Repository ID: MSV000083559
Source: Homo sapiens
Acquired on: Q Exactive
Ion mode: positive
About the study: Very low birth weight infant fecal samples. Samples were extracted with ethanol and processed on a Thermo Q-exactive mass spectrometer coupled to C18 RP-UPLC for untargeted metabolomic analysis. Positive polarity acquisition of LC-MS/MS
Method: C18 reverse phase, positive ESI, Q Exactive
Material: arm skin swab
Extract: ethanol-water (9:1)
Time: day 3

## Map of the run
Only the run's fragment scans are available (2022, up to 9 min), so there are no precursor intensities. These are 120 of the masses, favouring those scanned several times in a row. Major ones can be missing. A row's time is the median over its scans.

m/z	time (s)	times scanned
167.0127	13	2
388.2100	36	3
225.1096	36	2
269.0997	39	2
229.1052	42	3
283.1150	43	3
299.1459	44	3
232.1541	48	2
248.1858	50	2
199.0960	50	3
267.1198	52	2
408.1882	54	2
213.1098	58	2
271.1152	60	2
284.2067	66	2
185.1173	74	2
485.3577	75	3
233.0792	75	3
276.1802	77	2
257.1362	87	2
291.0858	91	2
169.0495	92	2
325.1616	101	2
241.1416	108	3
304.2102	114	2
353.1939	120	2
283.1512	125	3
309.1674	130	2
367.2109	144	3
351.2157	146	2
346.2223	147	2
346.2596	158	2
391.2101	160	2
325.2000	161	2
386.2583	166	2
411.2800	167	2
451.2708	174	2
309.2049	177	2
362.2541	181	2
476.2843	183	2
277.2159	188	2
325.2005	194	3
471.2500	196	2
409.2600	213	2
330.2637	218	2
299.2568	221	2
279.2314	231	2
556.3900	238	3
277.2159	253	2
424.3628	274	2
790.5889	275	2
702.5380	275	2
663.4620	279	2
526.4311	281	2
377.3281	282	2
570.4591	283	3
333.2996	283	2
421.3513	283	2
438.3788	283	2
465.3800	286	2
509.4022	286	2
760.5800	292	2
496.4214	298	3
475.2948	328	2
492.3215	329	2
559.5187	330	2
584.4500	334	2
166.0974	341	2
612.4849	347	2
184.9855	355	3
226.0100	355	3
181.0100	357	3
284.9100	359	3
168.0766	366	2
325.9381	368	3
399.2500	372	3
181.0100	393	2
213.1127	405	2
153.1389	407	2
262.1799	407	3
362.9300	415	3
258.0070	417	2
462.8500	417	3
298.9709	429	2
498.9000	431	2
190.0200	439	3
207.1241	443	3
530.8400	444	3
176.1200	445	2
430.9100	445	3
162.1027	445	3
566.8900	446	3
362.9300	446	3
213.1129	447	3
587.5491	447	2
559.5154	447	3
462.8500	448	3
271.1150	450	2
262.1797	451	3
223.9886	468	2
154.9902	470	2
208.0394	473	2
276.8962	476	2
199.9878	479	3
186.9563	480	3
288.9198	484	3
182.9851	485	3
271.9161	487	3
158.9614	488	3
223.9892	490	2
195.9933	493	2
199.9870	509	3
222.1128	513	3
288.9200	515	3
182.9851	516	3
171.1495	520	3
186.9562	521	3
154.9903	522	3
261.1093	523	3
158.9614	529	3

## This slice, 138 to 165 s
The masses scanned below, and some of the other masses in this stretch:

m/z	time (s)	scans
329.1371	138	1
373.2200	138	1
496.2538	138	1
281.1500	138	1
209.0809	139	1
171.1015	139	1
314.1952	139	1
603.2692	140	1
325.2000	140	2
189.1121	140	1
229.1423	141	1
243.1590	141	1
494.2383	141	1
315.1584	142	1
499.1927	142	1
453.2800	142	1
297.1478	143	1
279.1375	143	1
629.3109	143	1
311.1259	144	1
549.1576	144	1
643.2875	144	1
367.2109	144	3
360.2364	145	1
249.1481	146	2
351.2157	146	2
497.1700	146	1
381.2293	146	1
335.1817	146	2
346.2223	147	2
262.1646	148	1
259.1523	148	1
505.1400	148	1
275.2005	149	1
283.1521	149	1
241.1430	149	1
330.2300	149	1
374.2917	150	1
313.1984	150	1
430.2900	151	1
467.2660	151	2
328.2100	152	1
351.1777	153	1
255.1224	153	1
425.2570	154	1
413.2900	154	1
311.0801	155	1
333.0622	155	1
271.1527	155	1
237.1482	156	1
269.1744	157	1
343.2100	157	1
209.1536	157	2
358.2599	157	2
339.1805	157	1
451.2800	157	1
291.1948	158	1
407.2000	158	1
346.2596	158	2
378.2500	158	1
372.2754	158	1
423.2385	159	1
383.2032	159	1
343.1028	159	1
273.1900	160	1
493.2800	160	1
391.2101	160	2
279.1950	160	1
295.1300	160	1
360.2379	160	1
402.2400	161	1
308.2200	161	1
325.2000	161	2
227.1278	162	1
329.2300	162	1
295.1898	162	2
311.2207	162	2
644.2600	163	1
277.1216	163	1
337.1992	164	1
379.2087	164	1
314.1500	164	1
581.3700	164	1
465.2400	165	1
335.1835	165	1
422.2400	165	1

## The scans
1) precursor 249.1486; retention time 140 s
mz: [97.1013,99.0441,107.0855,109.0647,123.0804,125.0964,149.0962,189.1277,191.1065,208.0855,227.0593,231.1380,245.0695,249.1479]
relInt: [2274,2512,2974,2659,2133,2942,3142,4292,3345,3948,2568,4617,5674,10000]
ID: Composition C15H21O3+; not identified further.
Assigned peaks:
m/z 249.1479 precursor
m/z 231.1380 C15H19O2+ (H2O lost)
m/z 191.1065 C12H15O2+ (C3H6O lost)
m/z 189.1277 C13H17O+ (C2H4O2 lost)
m/z 149.0962 C10H13O+
m/z 109.0647 C7H9O+
m/z 107.0855 C8H11+
m/z 99.0441 C5H7O2+
m/z 97.1013 C7H13+

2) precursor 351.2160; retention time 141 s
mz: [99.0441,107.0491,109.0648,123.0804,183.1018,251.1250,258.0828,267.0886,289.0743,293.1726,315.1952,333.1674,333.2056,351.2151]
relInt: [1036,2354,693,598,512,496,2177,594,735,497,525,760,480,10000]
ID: Ion formula probably C20H31O5+.
Assigned peaks:
m/z 351.2151 precursor
m/z 333.2056 C20H29O4+ (H2O lost)
m/z 315.1952 C20H27O3+ (2 H2O lost)
m/z 183.1018 C10H15O3+
m/z 109.0648 C7H9O+
m/z 107.0491 C7H7O+
m/z 99.0441 C5H7O2+

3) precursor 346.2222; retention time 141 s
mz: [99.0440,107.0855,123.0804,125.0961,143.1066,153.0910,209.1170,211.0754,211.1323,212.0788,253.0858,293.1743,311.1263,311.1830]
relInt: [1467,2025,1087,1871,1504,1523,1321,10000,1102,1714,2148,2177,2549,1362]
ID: C17H32NO6+; most likely C17H28O6 as [M+NH4]+. No structure assigned. Much of the strong signal is not assigned to this ion.

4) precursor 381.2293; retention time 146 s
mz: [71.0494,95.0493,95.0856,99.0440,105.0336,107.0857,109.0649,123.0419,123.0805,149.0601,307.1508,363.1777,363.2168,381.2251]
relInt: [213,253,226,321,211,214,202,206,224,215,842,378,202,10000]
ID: Ion formula probably C21H33O6+. A better scan would help confirm this.
Assigned peaks:
m/z 381.2251 precursor
m/z 363.2168 C21H31O5+ (H2O lost)
m/z 149.0601 C9H9O2+
m/z 109.0649 C7H9O+
m/z 107.0857 C8H11+
m/z 105.0336 C7H5O+
m/z 99.0440 C5H7O2+
m/z 95.0856 C7H11+
m/z 95.0493 C6H7O+
m/z 71.0494 C4H7O+

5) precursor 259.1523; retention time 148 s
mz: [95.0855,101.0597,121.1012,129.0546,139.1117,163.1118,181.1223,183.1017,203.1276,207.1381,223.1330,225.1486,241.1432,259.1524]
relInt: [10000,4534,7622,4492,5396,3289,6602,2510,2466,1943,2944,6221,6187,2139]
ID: C13H23O5+; most likely C13H22O5 as [M+H]+. No structure assigned.
Assigned peaks:
m/z 259.1524 precursor
m/z 241.1432 C13H21O4+ (H2O lost)
m/z 223.1330 C13H19O3+ (2 H2O lost)
m/z 203.1276 C10H19O4+ (C3H4O lost)
m/z 183.1017 C10H15O3+ (C3H8O2 lost)
m/z 181.1223 C11H17O2+ (C2H6O3 lost)
m/z 163.1118 C11H15O+
m/z 139.1117 C9H15O+
m/z 129.0546 C6H9O3+
m/z 101.0597 C5H9O2+
m/z 95.0855 C7H11+
Candidates for C13H22O5 [M+H]+, with the chance of each:
10-(oxiran-2-ylmethoxy)-10-oxodecanoic acid, O=C(O)CCCCCCCCC(=O)OCC1CO1, p=9%
O=C1CCCCCCCCC(=O)OCC(O)CO1 (in silico), p=3%
other, p=88%

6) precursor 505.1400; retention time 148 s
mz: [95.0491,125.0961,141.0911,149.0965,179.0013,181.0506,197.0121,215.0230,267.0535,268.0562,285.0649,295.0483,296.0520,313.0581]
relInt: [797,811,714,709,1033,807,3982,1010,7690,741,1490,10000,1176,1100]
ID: Small ions: 149.0965 C10H13O+, 141.0911 C8H13O2+.

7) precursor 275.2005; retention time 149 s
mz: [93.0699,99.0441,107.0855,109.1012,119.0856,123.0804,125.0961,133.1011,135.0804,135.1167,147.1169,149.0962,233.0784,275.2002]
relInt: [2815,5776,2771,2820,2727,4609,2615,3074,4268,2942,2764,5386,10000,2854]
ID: Composition C18H27O2+; not identified further.
Assigned peaks:
m/z 275.2002 precursor
m/z 149.0962 C10H13O+
m/z 147.1169 C11H15+
m/z 135.1167 C10H15+
m/z 135.0804 C9H11O+
m/z 133.1011 C10H13+
m/z 119.0856 C9H11+
m/z 109.1012 C8H13+
m/z 107.0855 C8H11+
m/z 99.0441 C5H7O2+
m/z 93.0699 C7H9+

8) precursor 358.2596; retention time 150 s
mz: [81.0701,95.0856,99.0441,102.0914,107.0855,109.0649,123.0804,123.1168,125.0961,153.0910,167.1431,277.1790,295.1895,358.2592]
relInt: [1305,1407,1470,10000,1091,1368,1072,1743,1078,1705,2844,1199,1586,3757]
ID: Ion formula probably C19H36NO5+.
Assigned peaks:
m/z 358.2592 precursor
m/z 295.1895 C17H27O4+
m/z 277.1790 C17H25O3+
m/z 167.1431 C11H19O+
m/z 153.0910 C9H13O2+
m/z 123.1168 C9H15+
m/z 109.0649 C7H9O+
m/z 107.0855 C8H11+
m/z 102.0914 C5H12NO+
m/z 99.0441 C5H7O2+
m/z 95.0856 C7H11+
m/z 81.0701 C6H9+

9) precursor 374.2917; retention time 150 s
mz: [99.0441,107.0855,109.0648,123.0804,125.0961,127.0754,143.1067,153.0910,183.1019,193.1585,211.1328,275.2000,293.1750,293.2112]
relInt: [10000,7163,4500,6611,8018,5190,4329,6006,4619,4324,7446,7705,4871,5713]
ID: Small ions: 143.1067 C8H15O2+, 127.0754 C7H11O2+, 109.0648 C7H9O+, 107.0855 C8H11+, 99.0441 C5H7O2+. Ranked ion formulas (unconfirmed): C20H40NO5+, score 0.20.

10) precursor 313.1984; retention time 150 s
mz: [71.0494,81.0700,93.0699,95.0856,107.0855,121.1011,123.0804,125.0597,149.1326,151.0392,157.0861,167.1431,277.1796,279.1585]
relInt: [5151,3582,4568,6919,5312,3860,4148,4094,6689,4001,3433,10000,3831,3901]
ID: C17H29O5+; most likely C17H28O5 as [M+H]+. No structure assigned.
Assigned peaks:
m/z 279.1585 C16H23O4+
m/z 277.1796 C17H25O3+ (2 H2O lost)
m/z 167.1431 C11H19O+
m/z 157.0861 C8H13O3+
m/z 151.0392 C8H7O3+
m/z 149.1326 C11H17+
m/z 125.0597 C7H9O2+
m/z 107.0855 C8H11+
m/z 95.0856 C7H11+
m/z 93.0699 C7H9+
m/z 81.0700 C6H9+
m/z 71.0494 C4H7O+

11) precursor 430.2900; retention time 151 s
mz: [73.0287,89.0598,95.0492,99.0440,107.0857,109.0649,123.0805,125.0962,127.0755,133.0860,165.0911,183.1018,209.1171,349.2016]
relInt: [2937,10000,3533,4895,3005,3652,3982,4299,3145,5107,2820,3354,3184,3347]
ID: Small ions: 133.0860 C6H13O3+, 127.0755 C7H11O2+, 109.0649 C7H9O+, 107.0857 C8H11+, 99.0440 C5H7O2+, 95.0492 C6H7O+, 89.0598 C4H9O2+, 73.0287 C3H5O2+. Possible markers: 133.0860 (polyethylene glycol unit), 89.0598 (polyethylene glycol unit). Ranked ion formulas (unconfirmed): C21H40N3O6+, score 0.12.

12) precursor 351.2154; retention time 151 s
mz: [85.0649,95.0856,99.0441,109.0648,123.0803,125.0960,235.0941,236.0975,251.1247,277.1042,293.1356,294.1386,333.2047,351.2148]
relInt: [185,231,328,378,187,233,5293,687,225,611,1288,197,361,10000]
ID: Ion formula probably C18H32NaO5+.
Assigned peaks:
m/z 351.2148 precursor
m/z 333.2047 C18H30NaO4+ (H2O lost)
m/z 293.1356 C14H22NaO5+ (C4H10 lost)
m/z 251.1247 C12H20NaO4+
m/z 235.0941 C11H16NaO4+
m/z 109.0648 C7H9O+
m/z 99.0441 C5H7O2+
m/z 95.0856 C7H11+

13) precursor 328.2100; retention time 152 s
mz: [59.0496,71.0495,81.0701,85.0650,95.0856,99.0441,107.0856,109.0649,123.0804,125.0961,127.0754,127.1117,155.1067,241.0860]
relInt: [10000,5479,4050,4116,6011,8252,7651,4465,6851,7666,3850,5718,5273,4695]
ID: Ion formula probably C17H30NO5+. This ion alone may not settle the call.
Assigned peaks:
m/z 155.1067 C9H15O2+
m/z 127.1117 C8H15O+
m/z 127.0754 C7H11O2+
m/z 109.0649 C7H9O+
m/z 107.0856 C8H11+
m/z 99.0441 C5H7O2+
m/z 95.0856 C7H11+
m/z 85.0650 C5H9O+
m/z 81.0701 C6H9+
m/z 71.0495 C4H7O+
m/z 59.0496 C3H7O+

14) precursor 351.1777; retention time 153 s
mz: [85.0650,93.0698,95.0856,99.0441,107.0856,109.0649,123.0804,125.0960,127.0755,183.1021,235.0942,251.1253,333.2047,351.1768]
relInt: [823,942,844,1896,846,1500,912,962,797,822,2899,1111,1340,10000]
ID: C17H28NaO6+; most likely C17H28O6 as [M+Na]+. No structure assigned. A better scan would help confirm this.
Assigned peaks:
m/z 351.1768 precursor
m/z 251.1253 C12H20NaO4+
m/z 235.0942 C11H16NaO4+
m/z 183.1021 C10H15O3+
m/z 127.0755 C7H11O2+
m/z 109.0649 C7H9O+
m/z 107.0856 C8H11+
m/z 99.0441 C5H7O2+
m/z 95.0856 C7H11+
m/z 93.0698 C7H9+
m/z 85.0650 C5H9O+

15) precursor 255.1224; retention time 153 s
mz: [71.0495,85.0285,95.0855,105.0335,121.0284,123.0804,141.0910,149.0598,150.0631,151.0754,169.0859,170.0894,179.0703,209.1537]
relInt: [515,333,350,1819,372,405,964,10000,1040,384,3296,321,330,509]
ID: Tentatively 2-[2-(2-hydroxyethoxy)ethoxy]ethyl benzoate, O=C(OCCOCCOCCO)c1ccccc1 (C13H18O5, [M+H]+).
Assigned peaks:
m/z 169.0859 C9H13O3+ (C4H6O2 lost)
m/z 149.0598 C9H9O2+
m/z 141.0910 C8H13O2+
m/z 105.0335 C7H5O+
m/z 71.0495 C4H7O+
Candidates for C13H18O5 [M+H]+, with the chance of each:
2-[2-(2-hydroxyethoxy)ethoxy]ethyl benzoate, O=C(OCCOCCOCCO)c1ccccc1, p=62%
other, p=38%

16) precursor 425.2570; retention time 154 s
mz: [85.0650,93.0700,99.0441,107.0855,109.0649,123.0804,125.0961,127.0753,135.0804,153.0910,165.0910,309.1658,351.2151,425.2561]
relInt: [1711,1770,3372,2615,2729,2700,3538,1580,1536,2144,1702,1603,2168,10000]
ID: Small ions: 127.0753 C7H11O2+, 109.0649 C7H9O+, 107.0855 C8H11+, 99.0441 C5H7O2+, 93.0700 C7H9+, 85.0650 C5H9O+. Ranked ion formulas (unconfirmed): C20H41O7S+, score 0.27.

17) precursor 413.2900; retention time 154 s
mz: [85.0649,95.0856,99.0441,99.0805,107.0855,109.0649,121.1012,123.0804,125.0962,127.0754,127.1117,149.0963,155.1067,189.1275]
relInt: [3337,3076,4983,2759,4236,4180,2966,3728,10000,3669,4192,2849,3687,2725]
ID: Ion formula probably C23H41O6+.
Assigned peaks:
m/z 189.1275 C13H17O+
m/z 155.1067 C9H15O2+
m/z 149.0963 C10H13O+
m/z 127.1117 C8H15O+
m/z 127.0754 C7H11O2+
m/z 109.0649 C7H9O+
m/z 107.0855 C8H11+
m/z 99.0805 C6H11O+
m/z 99.0441 C5H7O2+
m/z 95.0856 C7H11+
m/z 85.0649 C5H9O+

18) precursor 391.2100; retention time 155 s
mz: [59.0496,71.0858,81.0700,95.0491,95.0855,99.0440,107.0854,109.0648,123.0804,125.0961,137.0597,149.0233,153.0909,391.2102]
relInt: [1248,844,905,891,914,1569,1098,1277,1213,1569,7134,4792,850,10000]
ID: Ion formula probably C20H32NaO6+.
Assigned peaks:
m/z 391.2102 precursor
m/z 153.0909 C9H13O2+
m/z 149.0233 C8H5O3+
m/z 137.0597 C8H9O2+
m/z 109.0648 C7H9O+
m/z 107.0854 C8H11+
m/z 99.0440 C5H7O2+
m/z 95.0855 C7H11+
m/z 95.0491 C6H7O+
m/z 81.0700 C6H9+
m/z 71.0858 C5H11+
m/z 59.0496 C3H7O+

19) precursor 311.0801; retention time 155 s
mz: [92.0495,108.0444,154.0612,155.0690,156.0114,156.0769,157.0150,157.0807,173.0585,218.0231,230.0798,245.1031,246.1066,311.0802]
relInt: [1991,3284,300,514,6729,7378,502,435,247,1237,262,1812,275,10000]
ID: Neutral formula C12H14N4O4S ([M+H]+); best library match Sulfadimethoxine, SMILES N(c1cc(OC)nc(OC)n1)S(=O)(=O)c1ccc(N)cc1. Could also be Sulfadoxine (COc1ncnc(NS(=O)(=O)c2ccc(N)cc2)c1OC).
Assigned peaks:
m/z 311.0802 precursor
m/z 245.1031 C12H13N4O2+ (H2O2S lost)
m/z 218.0231 C6H8N3O4S+ (C6H7N lost)
m/z 156.0769 C6H10N3O2+
m/z 156.0114 C6H6NO2S+
m/z 154.0612 C6H8N3O2+
m/z 108.0444 C6H6NO+
m/z 92.0495 C6H6N+

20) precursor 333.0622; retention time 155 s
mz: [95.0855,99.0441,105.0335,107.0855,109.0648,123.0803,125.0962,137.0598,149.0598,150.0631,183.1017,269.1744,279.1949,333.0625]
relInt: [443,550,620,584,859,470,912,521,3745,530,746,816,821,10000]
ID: Elutes with scan 19, and together they fit one molecule, C12H14N4O4S, as [M+H]+ there and [M+Na]+ here. [M+Na]+ of C12H14N4O4S; probably Sulfadimethoxine, COc1cc(NS(=O)(=O)c2ccc(N)cc2)nc(OC)n1 or a near isomer. This ion alone may not settle the call.
Assigned peaks:
m/z 333.0625 precursor
m/z 183.1017 C11H14NNa+•
m/z 149.0598 C9H9O2+
m/z 137.0598 C8H9O2+
m/z 109.0648 C7H9O+
m/z 107.0855 C8H11+
m/z 105.0335 C7H5O+
m/z 99.0441 C5H7O2+
m/z 95.0855 C7H11+

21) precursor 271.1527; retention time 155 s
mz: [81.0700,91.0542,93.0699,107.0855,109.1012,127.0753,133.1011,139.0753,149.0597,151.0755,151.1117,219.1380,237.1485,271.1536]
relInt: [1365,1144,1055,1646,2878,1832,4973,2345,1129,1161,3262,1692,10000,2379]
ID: Ion formula probably C14H23O5+. A better scan would help confirm this.
Assigned peaks:
m/z 271.1536 precursor
m/z 151.1117 C10H15O+
m/z 151.0755 C9H11O2+
m/z 149.0597 C9H9O2+
m/z 139.0753 C8H11O2+
m/z 133.1011 C10H13+
m/z 127.0753 C7H11O2+
m/z 109.1012 C8H13+
m/z 107.0855 C8H11+
m/z 93.0699 C7H9+
m/z 91.0542 C7H7+
m/z 81.0700 C6H9+

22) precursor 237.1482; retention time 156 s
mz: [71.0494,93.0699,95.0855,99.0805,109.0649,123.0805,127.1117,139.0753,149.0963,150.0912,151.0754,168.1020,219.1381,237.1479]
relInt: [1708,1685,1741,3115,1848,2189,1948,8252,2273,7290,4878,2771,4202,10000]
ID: C14H21O3+; most likely C14H20O3 as [M+H]+. No structure assigned.
Assigned peaks:
m/z 237.1479 precursor
m/z 219.1381 C14H19O2+ (H2O lost)
m/z 151.0754 C9H11O2+ (C5H10O lost)
m/z 149.0963 C10H13O+ (C4H8O2 lost)
m/z 139.0753 C8H11O2+ (C6H10O lost)
m/z 127.1117 C8H15O+
m/z 109.0649 C7H9O+
m/z 99.0805 C6H11O+
m/z 95.0855 C7H11+
m/z 93.0699 C7H9+
m/z 71.0494 C4H7O+

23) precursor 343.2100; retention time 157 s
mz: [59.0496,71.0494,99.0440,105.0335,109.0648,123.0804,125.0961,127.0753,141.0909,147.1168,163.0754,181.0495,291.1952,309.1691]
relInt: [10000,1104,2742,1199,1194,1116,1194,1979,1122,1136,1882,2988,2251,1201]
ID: Ion formula probably C18H31O6+.
Assigned peaks:
m/z 309.1691 C17H25O5+
m/z 181.0495 C9H9O4+
m/z 163.0754 C10H11O2+
m/z 147.1168 C11H15+
m/z 141.0909 C8H13O2+
m/z 127.0753 C7H11O2+
m/z 109.0648 C7H9O+
m/z 105.0335 C7H5O+
m/z 99.0440 C5H7O2+
m/z 71.0494 C4H7O+
m/z 59.0496 C3H7O+

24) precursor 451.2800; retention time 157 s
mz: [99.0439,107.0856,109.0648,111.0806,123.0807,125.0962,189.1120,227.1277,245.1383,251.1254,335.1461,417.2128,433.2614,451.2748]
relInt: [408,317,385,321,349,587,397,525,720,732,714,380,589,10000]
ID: Small ions: 111.0806 C7H11O+, 109.0648 C7H9O+, 107.0856 C8H11+.

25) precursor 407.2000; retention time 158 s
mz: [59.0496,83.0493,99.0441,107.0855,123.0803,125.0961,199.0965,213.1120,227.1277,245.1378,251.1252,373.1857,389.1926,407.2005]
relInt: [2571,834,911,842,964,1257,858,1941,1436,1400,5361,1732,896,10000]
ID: Small ions: 107.0855 C8H11+, 99.0441 C5H7O2+, 83.0493 C5H7O+, 59.0496 C3H7O+.

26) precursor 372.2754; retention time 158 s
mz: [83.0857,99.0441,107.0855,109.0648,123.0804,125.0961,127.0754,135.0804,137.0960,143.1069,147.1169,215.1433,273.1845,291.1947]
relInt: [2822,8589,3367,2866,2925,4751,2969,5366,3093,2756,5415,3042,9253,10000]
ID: C20H38NO5+; most likely C20H34O5 as [M+NH4]+. No structure assigned. A better scan would help confirm this.
Assigned peaks:
m/z 291.1947 C18H27O3+
m/z 273.1845 C18H25O2+
m/z 147.1169 C11H15+
m/z 143.1069 C8H15O2+
m/z 137.0960 C9H13O+
m/z 135.0804 C9H11O+
m/z 127.0754 C7H11O2+
m/z 109.0648 C7H9O+
m/z 107.0855 C8H11+
m/z 99.0441 C5H7O2+
m/z 83.0857 C6H11+

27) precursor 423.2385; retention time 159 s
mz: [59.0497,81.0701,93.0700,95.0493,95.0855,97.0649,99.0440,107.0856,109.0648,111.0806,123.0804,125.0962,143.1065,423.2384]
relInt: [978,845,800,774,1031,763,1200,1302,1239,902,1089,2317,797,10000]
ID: Ranked ion formulas (unconfirmed): C23H35O7+, score 0.75; C24H31N4O3+, score 0.09. Top candidate: [M+H]+ of C23H34O7. If C23H35O7+: assigned ions: 143.1065 C8H15O2+, 111.0806 C7H11O+, 109.0648 C7H9O+, 107.0856 C8H11+, 99.0440 C5H7O2+, 97.0649 C6H9O+, 95.0855 C7H11+, 95.0493 C6H7O+, 93.0700 C7H9+, 81.0701 C6H9+, 59.0497 C3H7O+. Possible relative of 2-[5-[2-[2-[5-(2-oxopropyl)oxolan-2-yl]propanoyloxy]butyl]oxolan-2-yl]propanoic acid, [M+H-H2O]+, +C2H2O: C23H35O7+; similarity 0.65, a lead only.

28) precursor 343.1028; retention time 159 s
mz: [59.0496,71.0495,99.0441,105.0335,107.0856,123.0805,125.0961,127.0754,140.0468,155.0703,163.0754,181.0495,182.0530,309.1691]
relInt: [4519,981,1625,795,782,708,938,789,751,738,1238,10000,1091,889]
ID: Ion formula probably C15H19O9+.
Assigned peaks:
m/z 181.0495 C9H9O4+
m/z 163.0754 C10H11O2+
m/z 155.0703 C8H11O3+
m/z 127.0754 C7H11O2+
m/z 107.0856 C8H11+
m/z 105.0335 C7H5O+
m/z 99.0441 C5H7O2+
m/z 71.0495 C4H7O+
m/z 59.0496 C3H7O+

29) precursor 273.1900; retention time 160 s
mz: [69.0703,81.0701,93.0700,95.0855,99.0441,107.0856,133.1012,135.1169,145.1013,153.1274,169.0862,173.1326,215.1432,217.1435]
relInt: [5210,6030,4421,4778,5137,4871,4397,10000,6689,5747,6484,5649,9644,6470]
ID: Small ions: 153.1274 C10H17O+, 99.0441 C5H7O2+, 95.0855 C7H11+, 81.0701 C6H9+, 69.0703 C5H9+.

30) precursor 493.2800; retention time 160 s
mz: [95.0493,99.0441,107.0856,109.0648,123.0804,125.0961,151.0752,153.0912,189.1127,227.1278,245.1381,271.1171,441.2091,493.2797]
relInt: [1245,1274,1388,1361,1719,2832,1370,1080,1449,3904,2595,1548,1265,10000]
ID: Ion formula probably C27H41O8+.
Assigned peaks:
m/z 493.2797 precursor
m/z 271.1171 C13H19O6+
m/z 245.1381 C12H21O5+
m/z 227.1278 C12H19O4+
m/z 189.1127 C9H17O4+
m/z 153.0912 C9H13O2+
m/z 151.0752 C9H11O2+
m/z 109.0648 C7H9O+
m/z 107.0856 C8H11+
m/z 99.0441 C5H7O2+
m/z 95.0493 C6H7O+

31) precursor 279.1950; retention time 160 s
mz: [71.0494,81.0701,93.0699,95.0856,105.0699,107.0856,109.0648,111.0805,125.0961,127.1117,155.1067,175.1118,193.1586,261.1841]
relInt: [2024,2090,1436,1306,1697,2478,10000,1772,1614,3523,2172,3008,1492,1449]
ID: Composition C17H27O3+; not identified further.
Assigned peaks:
m/z 261.1841 C17H25O2+ (H2O lost)
m/z 193.1586 C13H21O+ (C4H6O2 lost)
m/z 175.1118 C12H15O+
m/z 155.1067 C9H15O2+
m/z 127.1117 C8H15O+
m/z 111.0805 C7H11O+
m/z 109.0648 C7H9O+
m/z 107.0856 C8H11+
m/z 105.0699 C8H9+
m/z 95.0856 C7H11+
m/z 93.0699 C7H9+
m/z 81.0701 C6H9+
m/z 71.0494 C4H7O+

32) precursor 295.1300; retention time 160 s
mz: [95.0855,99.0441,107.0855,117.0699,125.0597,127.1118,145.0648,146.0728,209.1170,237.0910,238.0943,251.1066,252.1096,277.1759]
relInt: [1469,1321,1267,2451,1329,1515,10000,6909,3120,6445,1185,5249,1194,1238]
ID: Small ions: 127.1118 C8H15O+, 117.0699 C9H9+, 107.0855 C8H11+, 99.0441 C5H7O2+, 95.0855 C7H11+. Ranked ion formulas (unconfirmed): C17H20NaO3+, score 0.14.

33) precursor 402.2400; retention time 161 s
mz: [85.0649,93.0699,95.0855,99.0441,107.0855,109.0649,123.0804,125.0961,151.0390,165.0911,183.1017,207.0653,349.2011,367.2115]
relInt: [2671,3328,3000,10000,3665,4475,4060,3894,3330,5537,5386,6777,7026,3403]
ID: Small ions: 109.0649 C7H9O+, 107.0855 C8H11+, 99.0441 C5H7O2+, 95.0855 C7H11+, 93.0699 C7H9+, 85.0649 C5H9O+. Ranked ion formulas (unconfirmed): C20H37NO5P+, score 0.15.

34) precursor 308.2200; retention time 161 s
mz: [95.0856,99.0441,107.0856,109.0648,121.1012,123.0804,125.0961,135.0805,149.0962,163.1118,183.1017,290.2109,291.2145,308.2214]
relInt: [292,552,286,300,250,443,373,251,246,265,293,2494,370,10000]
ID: Composition C18H30NO3+; not identified further.
Assigned peaks:
m/z 308.2214 precursor
m/z 290.2109 C18H28NO2+ (H2O lost)
m/z 183.1017 C10H15O3+
m/z 163.1118 C11H15O+
m/z 149.0962 C10H13O+
m/z 135.0805 C9H11O+
m/z 109.0648 C7H9O+
m/z 107.0856 C8H11+
m/z 99.0441 C5H7O2+
m/z 95.0856 C7H11+

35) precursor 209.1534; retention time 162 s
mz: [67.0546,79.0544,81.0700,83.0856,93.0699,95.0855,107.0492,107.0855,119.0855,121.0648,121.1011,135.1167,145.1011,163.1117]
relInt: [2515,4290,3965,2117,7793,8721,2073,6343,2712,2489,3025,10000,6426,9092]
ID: Composition C13H21O2+; not identified further.
Assigned peaks:
m/z 163.1117 C11H15O+ (C2H6O lost)
m/z 145.1011 C11H13+
m/z 135.1167 C10H15+ (C3H6O2 lost)
m/z 121.0648 C8H9O+ (C5H12O lost)
m/z 119.0855 C9H11+ (C4H10O2 lost)
m/z 107.0855 C8H11+
m/z 107.0492 C7H7O+
m/z 95.0855 C7H11+
m/z 93.0699 C7H9+
m/z 83.0856 C6H11+
m/z 81.0700 C6H9+
m/z 79.0544 C6H7+
m/z 67.0546 C5H7+

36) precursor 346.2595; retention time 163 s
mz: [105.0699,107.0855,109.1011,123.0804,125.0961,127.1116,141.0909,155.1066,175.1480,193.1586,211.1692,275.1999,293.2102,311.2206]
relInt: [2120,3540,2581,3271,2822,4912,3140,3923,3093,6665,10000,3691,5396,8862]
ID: C18H36NO5+; most likely C18H32O5 as [M+NH4]+. No structure assigned.
Assigned peaks:
m/z 311.2206 C18H31O4+ (H2O + NH3 lost)
m/z 293.2102 C18H29O3+ (2 H2O + NH3 lost)
m/z 275.1999 C18H27O2+
m/z 211.1692 C13H23O2+
m/z 175.1480 C13H19+
m/z 155.1066 C9H15O2+
m/z 141.0909 C8H13O2+
m/z 127.1116 C8H15O+
m/z 109.1011 C8H13+
m/z 107.0855 C8H11+
m/z 105.0699 C8H9+

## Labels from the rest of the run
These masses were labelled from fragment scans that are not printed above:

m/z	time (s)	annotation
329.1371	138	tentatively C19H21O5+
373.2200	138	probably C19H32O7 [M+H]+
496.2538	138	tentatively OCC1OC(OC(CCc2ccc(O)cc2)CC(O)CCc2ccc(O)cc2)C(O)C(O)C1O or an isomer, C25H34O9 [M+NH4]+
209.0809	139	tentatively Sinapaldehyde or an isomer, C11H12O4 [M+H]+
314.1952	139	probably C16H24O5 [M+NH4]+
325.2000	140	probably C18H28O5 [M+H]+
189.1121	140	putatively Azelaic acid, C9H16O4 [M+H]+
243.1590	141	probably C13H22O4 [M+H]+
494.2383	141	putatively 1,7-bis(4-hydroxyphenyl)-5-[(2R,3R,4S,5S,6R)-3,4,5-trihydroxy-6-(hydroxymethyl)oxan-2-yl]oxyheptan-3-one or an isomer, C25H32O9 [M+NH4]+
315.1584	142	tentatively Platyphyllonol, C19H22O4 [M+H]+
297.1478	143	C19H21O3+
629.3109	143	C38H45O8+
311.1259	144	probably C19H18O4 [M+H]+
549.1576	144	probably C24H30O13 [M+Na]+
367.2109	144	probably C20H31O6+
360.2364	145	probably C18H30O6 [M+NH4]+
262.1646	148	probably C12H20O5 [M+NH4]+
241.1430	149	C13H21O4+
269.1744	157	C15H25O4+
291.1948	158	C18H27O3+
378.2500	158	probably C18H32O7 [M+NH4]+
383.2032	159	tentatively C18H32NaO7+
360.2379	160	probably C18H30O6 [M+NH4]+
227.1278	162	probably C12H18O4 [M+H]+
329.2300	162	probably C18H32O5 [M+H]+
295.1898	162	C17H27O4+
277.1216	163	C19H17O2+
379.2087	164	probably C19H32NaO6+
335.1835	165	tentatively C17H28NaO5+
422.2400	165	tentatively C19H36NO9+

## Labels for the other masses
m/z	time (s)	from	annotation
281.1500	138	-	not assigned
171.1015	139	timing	probably [M+H-H2O]+ of the molecule that gives 189.1121 (putatively Azelaic acid)
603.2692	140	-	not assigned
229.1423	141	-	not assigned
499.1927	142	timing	probably [M+Na]+ of the molecule that gives 494.2383 (C25H32O9)
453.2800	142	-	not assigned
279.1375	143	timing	probably [M+H-2H2O]+ of the molecule that gives 315.1584 (tentatively Platyphyllonol)
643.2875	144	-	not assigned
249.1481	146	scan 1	C15H21O3+
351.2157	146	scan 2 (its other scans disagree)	tentatively C20H31O5+
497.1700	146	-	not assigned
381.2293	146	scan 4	tentatively C21H33O6+
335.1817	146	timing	probably [M+Na]+ of the molecule that gives 313.1984 (C17H28O5)
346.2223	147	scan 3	probably C17H28O6 [M+NH4]+ (the spectrum may be mixed)
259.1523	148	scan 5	probably C13H22O5 [M+H]+
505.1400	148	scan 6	not assigned
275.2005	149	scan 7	C18H27O2+
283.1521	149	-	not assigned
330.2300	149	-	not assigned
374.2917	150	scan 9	not assigned
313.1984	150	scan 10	probably C17H28O5 [M+H]+
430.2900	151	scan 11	not assigned
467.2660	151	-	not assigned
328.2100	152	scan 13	tentatively C17H30NO5+
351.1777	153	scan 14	probably C17H28O6 [M+Na]+
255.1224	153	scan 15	tentatively 2-[2-(2-hydroxyethoxy)ethoxy]ethyl benzoate, C13H18O5 [M+H]+, usually a lab contaminant
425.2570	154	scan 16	not assigned
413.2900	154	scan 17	tentatively C23H41O6+
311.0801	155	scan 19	putatively Sulfadimethoxine or an isomer, C12H14N4O4S [M+H]+, often an added standard
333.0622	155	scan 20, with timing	probably [M+Na]+ of the molecule that gives 311.0801 (putatively Sulfadimethoxine or an isomer), often an added standard
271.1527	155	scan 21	tentatively C14H23O5+
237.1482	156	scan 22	probably C14H20O3 [M+H]+
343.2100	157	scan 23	tentatively C18H31O6+
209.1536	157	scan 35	C13H21O2+
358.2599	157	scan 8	tentatively C19H36NO5+
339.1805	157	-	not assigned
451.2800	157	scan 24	not assigned
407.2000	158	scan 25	not assigned
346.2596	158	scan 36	probably C18H32O5 [M+NH4]+
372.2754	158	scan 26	probably C20H34O5 [M+NH4]+
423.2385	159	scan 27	not assigned
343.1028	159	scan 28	tentatively C15H19O9+
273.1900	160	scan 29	not assigned
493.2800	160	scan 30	tentatively C27H41O8+
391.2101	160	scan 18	tentatively C20H32NaO6+
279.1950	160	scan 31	C17H27O3+
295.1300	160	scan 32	not assigned
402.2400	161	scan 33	not assigned
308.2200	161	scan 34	C18H30NO3+
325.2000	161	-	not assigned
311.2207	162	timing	probably [M+H-H2O]+ of the molecule that gives 329.2300 (C18H32O5)
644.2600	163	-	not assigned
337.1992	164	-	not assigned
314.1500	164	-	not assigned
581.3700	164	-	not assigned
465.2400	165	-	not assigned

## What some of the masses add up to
- At 140 s, 2 masses probably come from one molecule, putatively Azelaic acid (C9H16O4): 189.1121 [M+H]+ and 171.1015 [M+H-H2O]+.
- At 141 s, 2 masses probably come from one molecule, putatively 1,7-bis(4-hydroxyphenyl)-5-[(2R,3R,4S,5S,6R)-3,4,5-trihydroxy-6-(hydroxymethyl)oxan-2-yl]oxyheptan-3-one or an isomer (C25H32O9): 494.2383 [M+NH4]+ and 499.1927 [M+Na]+.
- At 142 s, 2 masses probably come from one molecule, tentatively Platyphyllonol (C19H22O4): 315.1584 [M+H]+ and 279.1375 [M+H-2H2O]+.
- At 150 s, 2 masses probably come from one molecule, C17H28O5: 313.1984 [M+H]+ and 335.1817 [M+Na]+.
- At 155 s, 2 masses probably come from one molecule, putatively Sulfadimethoxine or an isomer (C12H14N4O4S), often an added standard: 311.0801 [M+H]+ and 333.0622 [M+Na]+.
- At 162 s, 2 masses probably come from one molecule, C18H32O5: 329.2300 [M+H]+ and 311.2207 [M+H-H2O]+.